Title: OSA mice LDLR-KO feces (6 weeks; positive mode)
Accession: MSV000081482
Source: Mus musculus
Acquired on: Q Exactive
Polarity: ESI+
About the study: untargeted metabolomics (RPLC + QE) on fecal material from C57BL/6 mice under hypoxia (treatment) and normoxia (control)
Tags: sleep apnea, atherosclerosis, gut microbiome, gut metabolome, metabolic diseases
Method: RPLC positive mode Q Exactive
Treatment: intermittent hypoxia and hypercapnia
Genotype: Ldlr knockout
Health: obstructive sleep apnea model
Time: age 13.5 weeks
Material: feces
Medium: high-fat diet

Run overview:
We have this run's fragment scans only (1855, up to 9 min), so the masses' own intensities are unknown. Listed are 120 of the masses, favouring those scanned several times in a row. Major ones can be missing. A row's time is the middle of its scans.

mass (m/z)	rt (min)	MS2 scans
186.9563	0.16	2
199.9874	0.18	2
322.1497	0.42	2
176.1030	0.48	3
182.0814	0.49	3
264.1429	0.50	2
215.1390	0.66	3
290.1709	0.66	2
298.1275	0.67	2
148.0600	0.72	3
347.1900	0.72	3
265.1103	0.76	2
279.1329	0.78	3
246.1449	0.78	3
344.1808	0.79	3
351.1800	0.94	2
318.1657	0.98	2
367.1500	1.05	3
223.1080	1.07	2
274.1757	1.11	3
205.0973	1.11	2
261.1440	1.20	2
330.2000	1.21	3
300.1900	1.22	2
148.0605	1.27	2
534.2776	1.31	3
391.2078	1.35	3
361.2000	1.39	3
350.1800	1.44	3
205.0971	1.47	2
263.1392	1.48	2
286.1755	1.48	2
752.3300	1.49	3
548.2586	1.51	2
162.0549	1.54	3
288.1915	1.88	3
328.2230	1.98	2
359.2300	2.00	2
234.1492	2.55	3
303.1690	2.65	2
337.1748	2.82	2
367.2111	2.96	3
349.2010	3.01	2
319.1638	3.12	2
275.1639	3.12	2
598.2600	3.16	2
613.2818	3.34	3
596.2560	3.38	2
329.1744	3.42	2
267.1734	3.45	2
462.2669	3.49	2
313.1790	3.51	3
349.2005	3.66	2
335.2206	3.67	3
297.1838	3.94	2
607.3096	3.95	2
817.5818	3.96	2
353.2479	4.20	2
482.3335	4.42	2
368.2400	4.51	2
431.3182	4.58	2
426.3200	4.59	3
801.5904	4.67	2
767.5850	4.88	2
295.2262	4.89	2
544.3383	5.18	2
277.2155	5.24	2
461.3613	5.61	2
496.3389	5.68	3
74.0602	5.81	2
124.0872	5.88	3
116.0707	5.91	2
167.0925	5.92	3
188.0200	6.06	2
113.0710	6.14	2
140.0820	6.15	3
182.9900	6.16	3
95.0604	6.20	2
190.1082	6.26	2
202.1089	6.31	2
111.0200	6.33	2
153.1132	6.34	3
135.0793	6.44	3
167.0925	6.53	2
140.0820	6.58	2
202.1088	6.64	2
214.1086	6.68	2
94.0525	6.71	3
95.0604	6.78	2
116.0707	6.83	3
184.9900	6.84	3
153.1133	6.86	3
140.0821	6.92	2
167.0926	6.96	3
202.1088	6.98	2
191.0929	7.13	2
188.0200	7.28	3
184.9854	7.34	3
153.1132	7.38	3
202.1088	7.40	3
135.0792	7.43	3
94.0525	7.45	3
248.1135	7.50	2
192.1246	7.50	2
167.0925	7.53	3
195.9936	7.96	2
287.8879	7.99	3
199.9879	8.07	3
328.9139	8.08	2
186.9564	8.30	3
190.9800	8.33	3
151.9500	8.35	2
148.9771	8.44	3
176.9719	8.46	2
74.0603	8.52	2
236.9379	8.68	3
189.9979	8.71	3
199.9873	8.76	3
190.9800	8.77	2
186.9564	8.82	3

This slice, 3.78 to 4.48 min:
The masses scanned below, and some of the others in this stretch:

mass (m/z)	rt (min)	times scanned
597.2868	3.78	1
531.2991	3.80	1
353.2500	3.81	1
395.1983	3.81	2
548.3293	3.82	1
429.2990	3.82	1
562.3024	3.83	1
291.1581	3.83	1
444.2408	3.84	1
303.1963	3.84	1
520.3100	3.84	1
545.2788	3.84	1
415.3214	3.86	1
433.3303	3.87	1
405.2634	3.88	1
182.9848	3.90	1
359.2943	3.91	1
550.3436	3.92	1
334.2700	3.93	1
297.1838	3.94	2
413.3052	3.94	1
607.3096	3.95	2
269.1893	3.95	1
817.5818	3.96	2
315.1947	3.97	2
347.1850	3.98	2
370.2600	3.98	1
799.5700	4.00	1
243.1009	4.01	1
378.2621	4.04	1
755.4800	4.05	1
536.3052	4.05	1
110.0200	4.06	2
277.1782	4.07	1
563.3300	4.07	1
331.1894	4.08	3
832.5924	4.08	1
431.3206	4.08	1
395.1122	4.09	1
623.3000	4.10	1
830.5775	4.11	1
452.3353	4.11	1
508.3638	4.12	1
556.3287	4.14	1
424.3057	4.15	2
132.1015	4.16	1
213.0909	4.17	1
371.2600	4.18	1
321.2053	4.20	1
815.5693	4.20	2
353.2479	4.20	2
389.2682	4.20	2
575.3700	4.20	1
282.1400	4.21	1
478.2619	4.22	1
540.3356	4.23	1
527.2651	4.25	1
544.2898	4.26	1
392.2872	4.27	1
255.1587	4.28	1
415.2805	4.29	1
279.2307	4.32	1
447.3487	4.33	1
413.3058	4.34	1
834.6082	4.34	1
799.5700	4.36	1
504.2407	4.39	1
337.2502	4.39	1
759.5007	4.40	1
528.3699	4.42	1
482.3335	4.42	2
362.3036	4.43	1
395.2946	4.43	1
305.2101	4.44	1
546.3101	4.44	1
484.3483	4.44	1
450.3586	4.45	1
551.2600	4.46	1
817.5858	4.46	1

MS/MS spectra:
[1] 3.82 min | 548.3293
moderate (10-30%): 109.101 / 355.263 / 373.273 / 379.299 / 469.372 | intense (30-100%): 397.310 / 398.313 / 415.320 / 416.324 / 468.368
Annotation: Best ion formula, uncertain: C27H50NO8S+.

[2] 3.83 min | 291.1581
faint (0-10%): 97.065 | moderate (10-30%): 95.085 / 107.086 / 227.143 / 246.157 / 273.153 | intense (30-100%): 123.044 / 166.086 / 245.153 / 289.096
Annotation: Precursor loses CH2O2 to 245.153, CH2O2 + H2O to 227.143. Small ions: 107.086 C8H11+, 95.085 C7H11+.

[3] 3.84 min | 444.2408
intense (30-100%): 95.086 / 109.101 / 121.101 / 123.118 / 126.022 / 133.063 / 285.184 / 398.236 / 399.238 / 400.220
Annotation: C22H38NO6S+; most likely C22H37NO6S as [M+H]+. No structure assigned. Confidence 0.86.
Assigned peaks: 95.086 = C7H11+; 109.101 = C8H13+; 121.101 = C9H13+; 126.022 = C2H8NO3S+; 285.184 = C19H25O2+; 398.236 = C21H36NO4S+

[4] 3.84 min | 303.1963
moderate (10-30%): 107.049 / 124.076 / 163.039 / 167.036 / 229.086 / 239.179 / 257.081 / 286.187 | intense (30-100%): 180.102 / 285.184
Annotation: The ion is C19H27O3+. Much of the strong signal is not assigned to this ion.

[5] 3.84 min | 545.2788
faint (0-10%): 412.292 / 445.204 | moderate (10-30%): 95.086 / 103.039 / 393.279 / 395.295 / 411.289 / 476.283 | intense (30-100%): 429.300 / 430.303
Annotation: Best ion formula, uncertain: C27H45O9S+. This ion alone may not settle the call.

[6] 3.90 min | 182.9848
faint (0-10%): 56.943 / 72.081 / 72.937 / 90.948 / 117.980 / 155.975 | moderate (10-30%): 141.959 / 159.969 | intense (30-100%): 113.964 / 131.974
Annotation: Reads as inorganic or metal-containing ion. Confidence 0.80.

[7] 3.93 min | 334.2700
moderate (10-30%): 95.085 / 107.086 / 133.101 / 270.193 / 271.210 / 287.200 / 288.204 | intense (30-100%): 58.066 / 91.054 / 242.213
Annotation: Small ions: 133.101 C10H13+, 107.086 C8H11+, 95.085 C7H11+, 91.054 C7H7+, 58.066 C3H8N+.

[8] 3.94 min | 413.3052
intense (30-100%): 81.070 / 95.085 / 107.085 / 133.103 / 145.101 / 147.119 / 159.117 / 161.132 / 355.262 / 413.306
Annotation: Small ions: 161.132 C12H17+, 159.117 C12H15+, 145.101 C11H13+, 107.085 C8H11+, 95.085 C7H11+, 81.070 C6H9+.

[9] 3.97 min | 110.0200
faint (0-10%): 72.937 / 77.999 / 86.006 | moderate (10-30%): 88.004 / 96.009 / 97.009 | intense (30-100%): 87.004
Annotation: Reads as inorganic or metal-containing ion. This scan alone may not settle the call. Confidence 0.89.

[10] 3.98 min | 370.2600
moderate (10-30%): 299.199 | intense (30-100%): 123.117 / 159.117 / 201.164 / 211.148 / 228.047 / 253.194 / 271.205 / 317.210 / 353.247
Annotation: C20H36NO5+; most likely C20H32O5 as [M+NH4]+. No structure assigned. Confidence 0.92.
Assigned peaks: 123.117 = C9H15+; 159.117 = C12H15+; 201.164 = C15H21+; 253.194 = C19H25+; 271.205 = C19H27O+; 299.199 = C20H27O2+; 317.210 = C20H29O3+

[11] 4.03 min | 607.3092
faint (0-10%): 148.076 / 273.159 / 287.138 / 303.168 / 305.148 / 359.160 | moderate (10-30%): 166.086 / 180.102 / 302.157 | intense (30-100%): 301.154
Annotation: Best ion formula, uncertain: C33H43N4O7+. Confidence 0.81. Class: Tetrapyrroles and derivatives.
Assigned peaks: 166.086 = C9H12NO2+; 180.102 = C10H14NO2+; 301.154 = C17H21N2O3+

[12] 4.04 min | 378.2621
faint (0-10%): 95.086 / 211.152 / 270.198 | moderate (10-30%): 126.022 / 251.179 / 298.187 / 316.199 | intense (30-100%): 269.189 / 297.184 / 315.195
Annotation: C22H36NO4+; most likely C22H32O4 as [M+NH4]+. No structure assigned. Confidence 0.88. Class: Prenol lipids.
Assigned peaks: 95.086 = C7H11+; 251.179 = C19H23+; 269.189 = C19H25O+; 297.184 = C20H25O2+; 315.195 = C20H27O3+

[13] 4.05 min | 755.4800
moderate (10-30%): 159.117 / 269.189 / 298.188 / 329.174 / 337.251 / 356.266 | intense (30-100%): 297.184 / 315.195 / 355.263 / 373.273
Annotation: Small ions: 159.117 C12H15+.

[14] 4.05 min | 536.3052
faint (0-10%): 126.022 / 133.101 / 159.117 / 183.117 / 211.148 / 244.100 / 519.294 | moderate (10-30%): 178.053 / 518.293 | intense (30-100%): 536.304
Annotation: Ranked ion formulas (unconfirmed): C29H46NO6S+, score 0.49. Precursor loses H2O to 518.293. Small ions: 159.117 C12H15+, 133.101 C10H13+.

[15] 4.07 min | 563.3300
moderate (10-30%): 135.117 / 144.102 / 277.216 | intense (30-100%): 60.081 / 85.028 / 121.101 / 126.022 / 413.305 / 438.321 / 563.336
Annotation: Small ions: 135.117 C10H15+, 121.101 C9H13+, 85.028 C4H5O2+, 60.081 C3H10N+.

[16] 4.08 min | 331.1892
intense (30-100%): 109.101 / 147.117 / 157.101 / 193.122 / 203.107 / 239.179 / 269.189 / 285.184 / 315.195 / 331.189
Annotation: Tentatively 15-Hydroxy-7-oxodehydroabietic acid, CC(C)(O)c1ccc2c(c1)C(=O)CC1C(C)(C(=O)O)CCCC21C or a related isomer (C20H26O4, [M+H]+). Confidence 0.59. Class: Prenol lipids.
Assigned peaks: 109.101 = C8H13+; 147.117 = C11H15+; 157.101 = C12H13+; 193.122 = C12H17O2+; 203.107 = C13H15O2+; 239.179 = C18H23+; 269.189 = C19H25O+; 285.184 = C19H25O2+; 331.189 = C20H27O4+ precursor
Ranked candidates for C20H26O4 [M+H]+: 0.29 15-Hydroxy-7-oxodehydroabietic acid, CC(C)(O)c1ccc2c(c1)C(=O)CC1C(C)(C(=O)O)CCCC21C; 0.06 CC(C(=O)O)c1ccc2c(c1)CCC1C(C)(C(=O)O)CCCC21C; 0.65 something else

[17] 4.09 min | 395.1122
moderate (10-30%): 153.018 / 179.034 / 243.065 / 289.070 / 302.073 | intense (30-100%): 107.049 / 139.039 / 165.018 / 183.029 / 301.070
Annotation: C22H19O7+; most likely C22H18O7 as [M+H]+. No structure assigned. Confidence 0.99. Class: Diarylheptanoids.
Assigned peaks: 107.049 = C7H7O+; 139.039 = C7H7O3+; 153.018 = C7H5O4+; 165.018 = C8H5O4+; 179.034 = C9H7O4+; 183.029 = C8H7O5+; 243.065 = C14H11O4+; 289.070 = C15H13O6+; 301.070 = C16H13O6+
Ranked candidates for C22H18O7 [M+H]+: 0.11 O=C1c2c(O)cc(O)c(Cc3ccccc3O)c2OC(c2ccc(O)cc2)C1O (in silico); 0.04 Gericudranin E, O=C1c2c(cc(O)c(Cc3ccc(O)cc3)c2O)OC(c2ccc(O)cc2)C1O; 0.03 O=C1c2c(cc(O)c(Cc3ccccc3O)c2O)OC(c2ccc(O)cc2)C1O (in silico); 0.82 something else

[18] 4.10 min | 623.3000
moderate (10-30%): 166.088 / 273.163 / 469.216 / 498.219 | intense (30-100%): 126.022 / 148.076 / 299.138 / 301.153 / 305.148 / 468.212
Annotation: Unassigned.

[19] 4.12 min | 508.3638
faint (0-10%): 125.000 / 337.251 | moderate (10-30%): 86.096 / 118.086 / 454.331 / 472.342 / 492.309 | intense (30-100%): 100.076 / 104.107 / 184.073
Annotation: Precursor loses 2 H2O to 472.342, 3 H2O to 454.331. Small ions: 118.086 C5H12NO2+, 104.107 C5H14NO+, 86.096 C5H12N+.

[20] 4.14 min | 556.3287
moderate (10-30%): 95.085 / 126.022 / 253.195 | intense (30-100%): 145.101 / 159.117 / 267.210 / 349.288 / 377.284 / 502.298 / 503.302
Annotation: C29H50NO7S+; most likely C29H49NO7S as [M+H]+. No structure assigned. Confidence 0.86. Class: Steroids and steroid derivatives.
Assigned peaks: 95.085 = C7H11+; 126.022 = C2H8NO3S+; 145.101 = C11H13+; 159.117 = C12H15+; 253.195 = C19H25+; 267.210 = C20H27+; 349.288 = C26H37+; 377.284 = C27H37O+; 502.298 = C29H44NO4S+

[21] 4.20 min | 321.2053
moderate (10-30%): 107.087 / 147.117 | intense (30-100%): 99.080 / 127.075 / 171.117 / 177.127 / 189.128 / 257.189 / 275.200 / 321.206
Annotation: C19H29O4+; most likely C19H28O4 as [M+H]+. No structure assigned. Confidence 0.72.
Assigned peaks: 99.080 = C6H11O+; 127.075 = C7H11O2+; 147.117 = C11H15+; 171.117 = C13H15+; 177.127 = C12H17O+; 189.128 = C13H17O+; 257.189 = C18H25O+; 275.200 = C18H27O2+; 321.206 = C19H29O4+ precursor

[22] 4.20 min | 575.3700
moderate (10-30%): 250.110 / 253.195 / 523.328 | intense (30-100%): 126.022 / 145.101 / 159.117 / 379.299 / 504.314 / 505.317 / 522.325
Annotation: Tentatively CC(CCCC(C)C1CCC2C3C(O)CC4CC(O)CCC4(C)C3CC(O)C12C)C(=O)NCCS(=O)(=O)O or a related isomer (C29H51NO7S, [M+NH4]+). Confidence 0.52. Class: Steroids and steroid derivatives.
Assigned peaks: 126.022 = C2H8NO3S+; 145.101 = C11H13+; 159.117 = C12H15+; 250.110 = C10H20NO4S+; 253.195 = C19H25+; 504.314 = C29H46NO4S+; 522.325 = C29H48NO5S+
Ranked candidates for C29H51NO7S [M+NH4]+: 0.27 CC(CCCC(C)C1CCC2C3C(O)CC4CC(O)CCC4(C)C3CC(O)C12C)C(=O)NCCS(=O)(=O)O; 0.03 CC(CCCC(C)C1CCC2C3C(O)CC4CC(O)CC(O)C4(C)C3CCC12C)C(=O)NCCS(=O)(=O)O; 0.70 something else

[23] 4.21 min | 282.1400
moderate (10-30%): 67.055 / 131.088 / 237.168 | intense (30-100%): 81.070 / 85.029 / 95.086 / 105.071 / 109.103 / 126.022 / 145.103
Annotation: Small ions: 81.070 C6H9+, 67.055 C5H7+.

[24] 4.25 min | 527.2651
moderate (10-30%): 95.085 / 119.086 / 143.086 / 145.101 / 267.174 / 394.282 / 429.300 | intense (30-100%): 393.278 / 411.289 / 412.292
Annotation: C27H43O8S+; most likely C27H42O8S as [M+H]+. No structure assigned. Confidence 0.76. Class: Steroids and steroid derivatives.
Assigned peaks: 95.085 = C7H11+; 119.086 = C9H11+; 143.086 = C11H11+; 145.101 = C11H13+; 267.174 = C19H23O+; 429.300 = C27H41O4+

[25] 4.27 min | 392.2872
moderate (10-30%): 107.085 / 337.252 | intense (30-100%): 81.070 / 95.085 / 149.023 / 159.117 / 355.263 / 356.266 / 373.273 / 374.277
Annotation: C24H39O4+; most likely C24H38O4 as [M+H]+. No structure assigned. Confidence 0.76. Class: Steroids and steroid derivatives. What was isolated is the M+1 isotope of that ion.

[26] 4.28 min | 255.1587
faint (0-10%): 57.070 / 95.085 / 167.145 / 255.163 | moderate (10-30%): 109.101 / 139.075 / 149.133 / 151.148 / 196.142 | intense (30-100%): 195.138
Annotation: C14H23O4+; most likely C14H22O4 as [M+H]+. No structure assigned. Confidence 0.90.
Assigned peaks: 57.070 = C4H9+; 95.085 = C7H11+; 109.101 = C8H13+; 139.075 = C8H11O2+; 149.133 = C11H17+; 151.148 = C11H19+; 195.138 = C12H19O2+

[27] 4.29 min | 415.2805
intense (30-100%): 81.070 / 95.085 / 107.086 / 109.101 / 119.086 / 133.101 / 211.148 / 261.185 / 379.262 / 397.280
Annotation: Best ion formula, uncertain: C24H40NaO4+. Confidence 0.84.
Assigned peaks: 81.070 = C6H9+; 95.085 = C7H11+; 107.086 = C8H11+; 109.101 = C8H13+; 119.086 = C9H11+; 133.101 = C10H13+; 211.148 = C16H19+; 261.185 = C17H25O2+

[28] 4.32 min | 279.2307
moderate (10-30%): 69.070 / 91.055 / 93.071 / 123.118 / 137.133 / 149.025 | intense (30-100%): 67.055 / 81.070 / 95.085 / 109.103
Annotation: Ranked ion formulas (unconfirmed): C18H31O2+, score 0.42. Small ions: 137.133 C10H17+, 95.085 C7H11+, 81.070 C6H9+, 69.070 C5H9+, 67.055 C5H7+.

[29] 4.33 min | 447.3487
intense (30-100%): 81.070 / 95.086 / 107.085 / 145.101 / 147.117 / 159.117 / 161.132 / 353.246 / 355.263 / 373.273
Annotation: Best ion formula, uncertain: C28H47O4+. This scan alone may not settle the call.

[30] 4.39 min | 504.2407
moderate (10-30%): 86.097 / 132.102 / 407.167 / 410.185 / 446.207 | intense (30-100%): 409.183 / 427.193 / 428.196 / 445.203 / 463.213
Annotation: Small ions: 86.097 C5H12N+.

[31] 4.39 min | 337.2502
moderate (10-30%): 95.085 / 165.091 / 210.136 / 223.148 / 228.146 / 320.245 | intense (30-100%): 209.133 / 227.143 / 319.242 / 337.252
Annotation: Best ion formula, uncertain: C24H33O+. Confidence 0.84.
Assigned peaks: 95.085 = C7H11+; 209.133 = C16H17+; 223.148 = C17H19+; 227.143 = C16H19O+; 319.242 = C24H31+; 337.252 = C24H33O+ precursor

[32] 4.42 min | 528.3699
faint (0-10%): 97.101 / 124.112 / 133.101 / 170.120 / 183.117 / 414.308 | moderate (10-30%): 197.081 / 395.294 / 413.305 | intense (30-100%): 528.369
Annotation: Small ions: 133.101 C10H13+, 124.112 C8H14N+, 97.101 C7H13+.

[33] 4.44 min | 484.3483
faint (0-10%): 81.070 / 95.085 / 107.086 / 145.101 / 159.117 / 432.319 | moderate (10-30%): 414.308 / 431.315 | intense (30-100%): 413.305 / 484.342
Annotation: Small ions: 159.117 C12H15+, 145.101 C11H13+, 107.086 C8H11+, 95.085 C7H11+, 81.070 C6H9+.

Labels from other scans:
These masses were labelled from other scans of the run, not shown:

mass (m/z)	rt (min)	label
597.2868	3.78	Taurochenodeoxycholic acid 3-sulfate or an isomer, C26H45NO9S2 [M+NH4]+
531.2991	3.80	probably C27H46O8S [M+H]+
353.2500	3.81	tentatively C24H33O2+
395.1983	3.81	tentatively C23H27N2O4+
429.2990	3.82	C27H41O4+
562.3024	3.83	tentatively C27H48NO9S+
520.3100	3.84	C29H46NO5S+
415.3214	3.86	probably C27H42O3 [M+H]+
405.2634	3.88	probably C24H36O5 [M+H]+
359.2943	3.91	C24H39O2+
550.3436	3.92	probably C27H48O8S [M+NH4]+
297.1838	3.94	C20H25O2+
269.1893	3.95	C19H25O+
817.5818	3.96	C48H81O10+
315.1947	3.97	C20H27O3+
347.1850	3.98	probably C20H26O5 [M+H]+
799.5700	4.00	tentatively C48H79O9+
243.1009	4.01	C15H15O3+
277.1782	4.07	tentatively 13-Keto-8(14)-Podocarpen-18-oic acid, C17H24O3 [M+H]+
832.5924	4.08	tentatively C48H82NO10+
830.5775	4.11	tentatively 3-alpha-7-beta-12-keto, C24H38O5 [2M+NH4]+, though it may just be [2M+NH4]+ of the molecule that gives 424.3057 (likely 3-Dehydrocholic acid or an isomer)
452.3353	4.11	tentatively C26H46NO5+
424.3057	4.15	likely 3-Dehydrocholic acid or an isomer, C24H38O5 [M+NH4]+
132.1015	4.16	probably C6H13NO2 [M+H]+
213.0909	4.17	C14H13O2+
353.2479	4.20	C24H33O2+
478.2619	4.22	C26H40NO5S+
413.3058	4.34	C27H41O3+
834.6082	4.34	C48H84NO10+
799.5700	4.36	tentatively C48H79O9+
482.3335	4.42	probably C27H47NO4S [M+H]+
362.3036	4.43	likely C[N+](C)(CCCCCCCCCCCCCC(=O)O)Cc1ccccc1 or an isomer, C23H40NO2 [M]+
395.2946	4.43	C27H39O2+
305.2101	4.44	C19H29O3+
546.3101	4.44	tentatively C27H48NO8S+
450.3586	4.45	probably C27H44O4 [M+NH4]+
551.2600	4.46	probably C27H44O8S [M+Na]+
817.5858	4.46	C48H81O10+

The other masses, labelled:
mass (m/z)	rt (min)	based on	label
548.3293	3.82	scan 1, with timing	probably [M+NH4]+ of the molecule that gives 531.2991 (C27H46O8S)
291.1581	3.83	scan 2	not assigned
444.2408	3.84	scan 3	probably C22H37NO6S [M+H]+
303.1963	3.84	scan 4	probably C19H27O3+ (the spectrum may be mixed)
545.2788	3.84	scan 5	tentatively C27H45O9S+
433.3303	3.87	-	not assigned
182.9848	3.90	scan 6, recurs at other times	probably an inorganic or metal-containing ion (perhaps background, or a peak's tail)
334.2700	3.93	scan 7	not assigned
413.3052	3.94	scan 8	not assigned
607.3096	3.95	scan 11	tentatively C33H43N4O7+
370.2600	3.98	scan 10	probably C20H32O5 [M+NH4]+
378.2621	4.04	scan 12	probably C22H32O4 [M+NH4]+
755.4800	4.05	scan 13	not assigned
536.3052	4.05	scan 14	not assigned
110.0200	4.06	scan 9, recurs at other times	probably an inorganic or metal-containing ion (perhaps background, or a peak's tail)
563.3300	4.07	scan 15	not assigned
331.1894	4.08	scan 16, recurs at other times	tentatively 15-Hydroxy-7-oxodehydroabietic acid or an isomer, C20H26O4 [M+H]+ (perhaps background, or a peak's tail)
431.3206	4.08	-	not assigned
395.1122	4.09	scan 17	probably C22H18O7 [M+H]+
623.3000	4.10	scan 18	not assigned
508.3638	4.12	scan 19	not assigned
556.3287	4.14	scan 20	probably C29H49NO7S [M+H]+
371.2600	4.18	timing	probably [M+H-2H2O]+ of the molecule that gives 424.3057 (likely 3-Dehydrocholic acid or an isomer)
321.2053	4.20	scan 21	probably C19H28O4 [M+H]+
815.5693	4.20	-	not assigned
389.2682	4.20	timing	probably [M+H-H2O]+ of the molecule that gives 424.3057 (likely 3-Dehydrocholic acid or an isomer)
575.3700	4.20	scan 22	tentatively CC(CCCC(C)C1CCC2C3C(O)CC4CC(O)CCC4(C)C3CC(O)C12C)C(=O)NCCS(=O)(=O)O or an isomer, C29H51NO7S [M+NH4]+
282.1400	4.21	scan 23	not assigned
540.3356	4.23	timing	probably [M+H-H2O]+ of the molecule that gives 575.3700 (C29H51NO7S)
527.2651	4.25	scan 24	probably C27H42O8S [M+H]+
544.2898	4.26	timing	probably [M+NH4]+ of the molecule that gives 527.2651 (C27H42O8S)
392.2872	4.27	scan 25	perhaps an isotope peak of C24H39O4+
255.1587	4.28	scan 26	probably C14H22O4 [M+H]+
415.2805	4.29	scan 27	tentatively C24H40NaO4+
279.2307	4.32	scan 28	not assigned
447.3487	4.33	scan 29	tentatively C28H47O4+
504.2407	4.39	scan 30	not assigned
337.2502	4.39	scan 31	tentatively C24H33O+
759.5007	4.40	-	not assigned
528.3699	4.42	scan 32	not assigned
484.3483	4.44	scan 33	not assigned

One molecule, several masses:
- At 3.80 min, 2 masses probably come from one molecule, C27H46O8S: 531.2991 [M+H]+ and 548.3293 [M+NH4]+.
- At 4.15 min, 3 masses probably come from one molecule, likely 3-Dehydrocholic acid or an isomer (C24H38O5): 424.3057 [M+NH4]+, 389.2682 [M+H-H2O]+ and 371.2600 [M+H-2H2O]+.
- At 4.20 min, 2 masses probably come from one molecule, tentatively CC(CCCC(C)C1CCC2C3C(O)CC4CC(O)CCC4(C)C3CC(O)C12C)C(=O)NCCS(=O)(=O)O or an isomer (C29H51NO7S): 575.3700 [M+NH4]+ and 540.3356 [M+H-H2O]+.
- At 4.25 min, 2 masses probably come from one molecule, C27H42O8S: 527.2651 [M+H]+ and 544.2898 [M+NH4]+.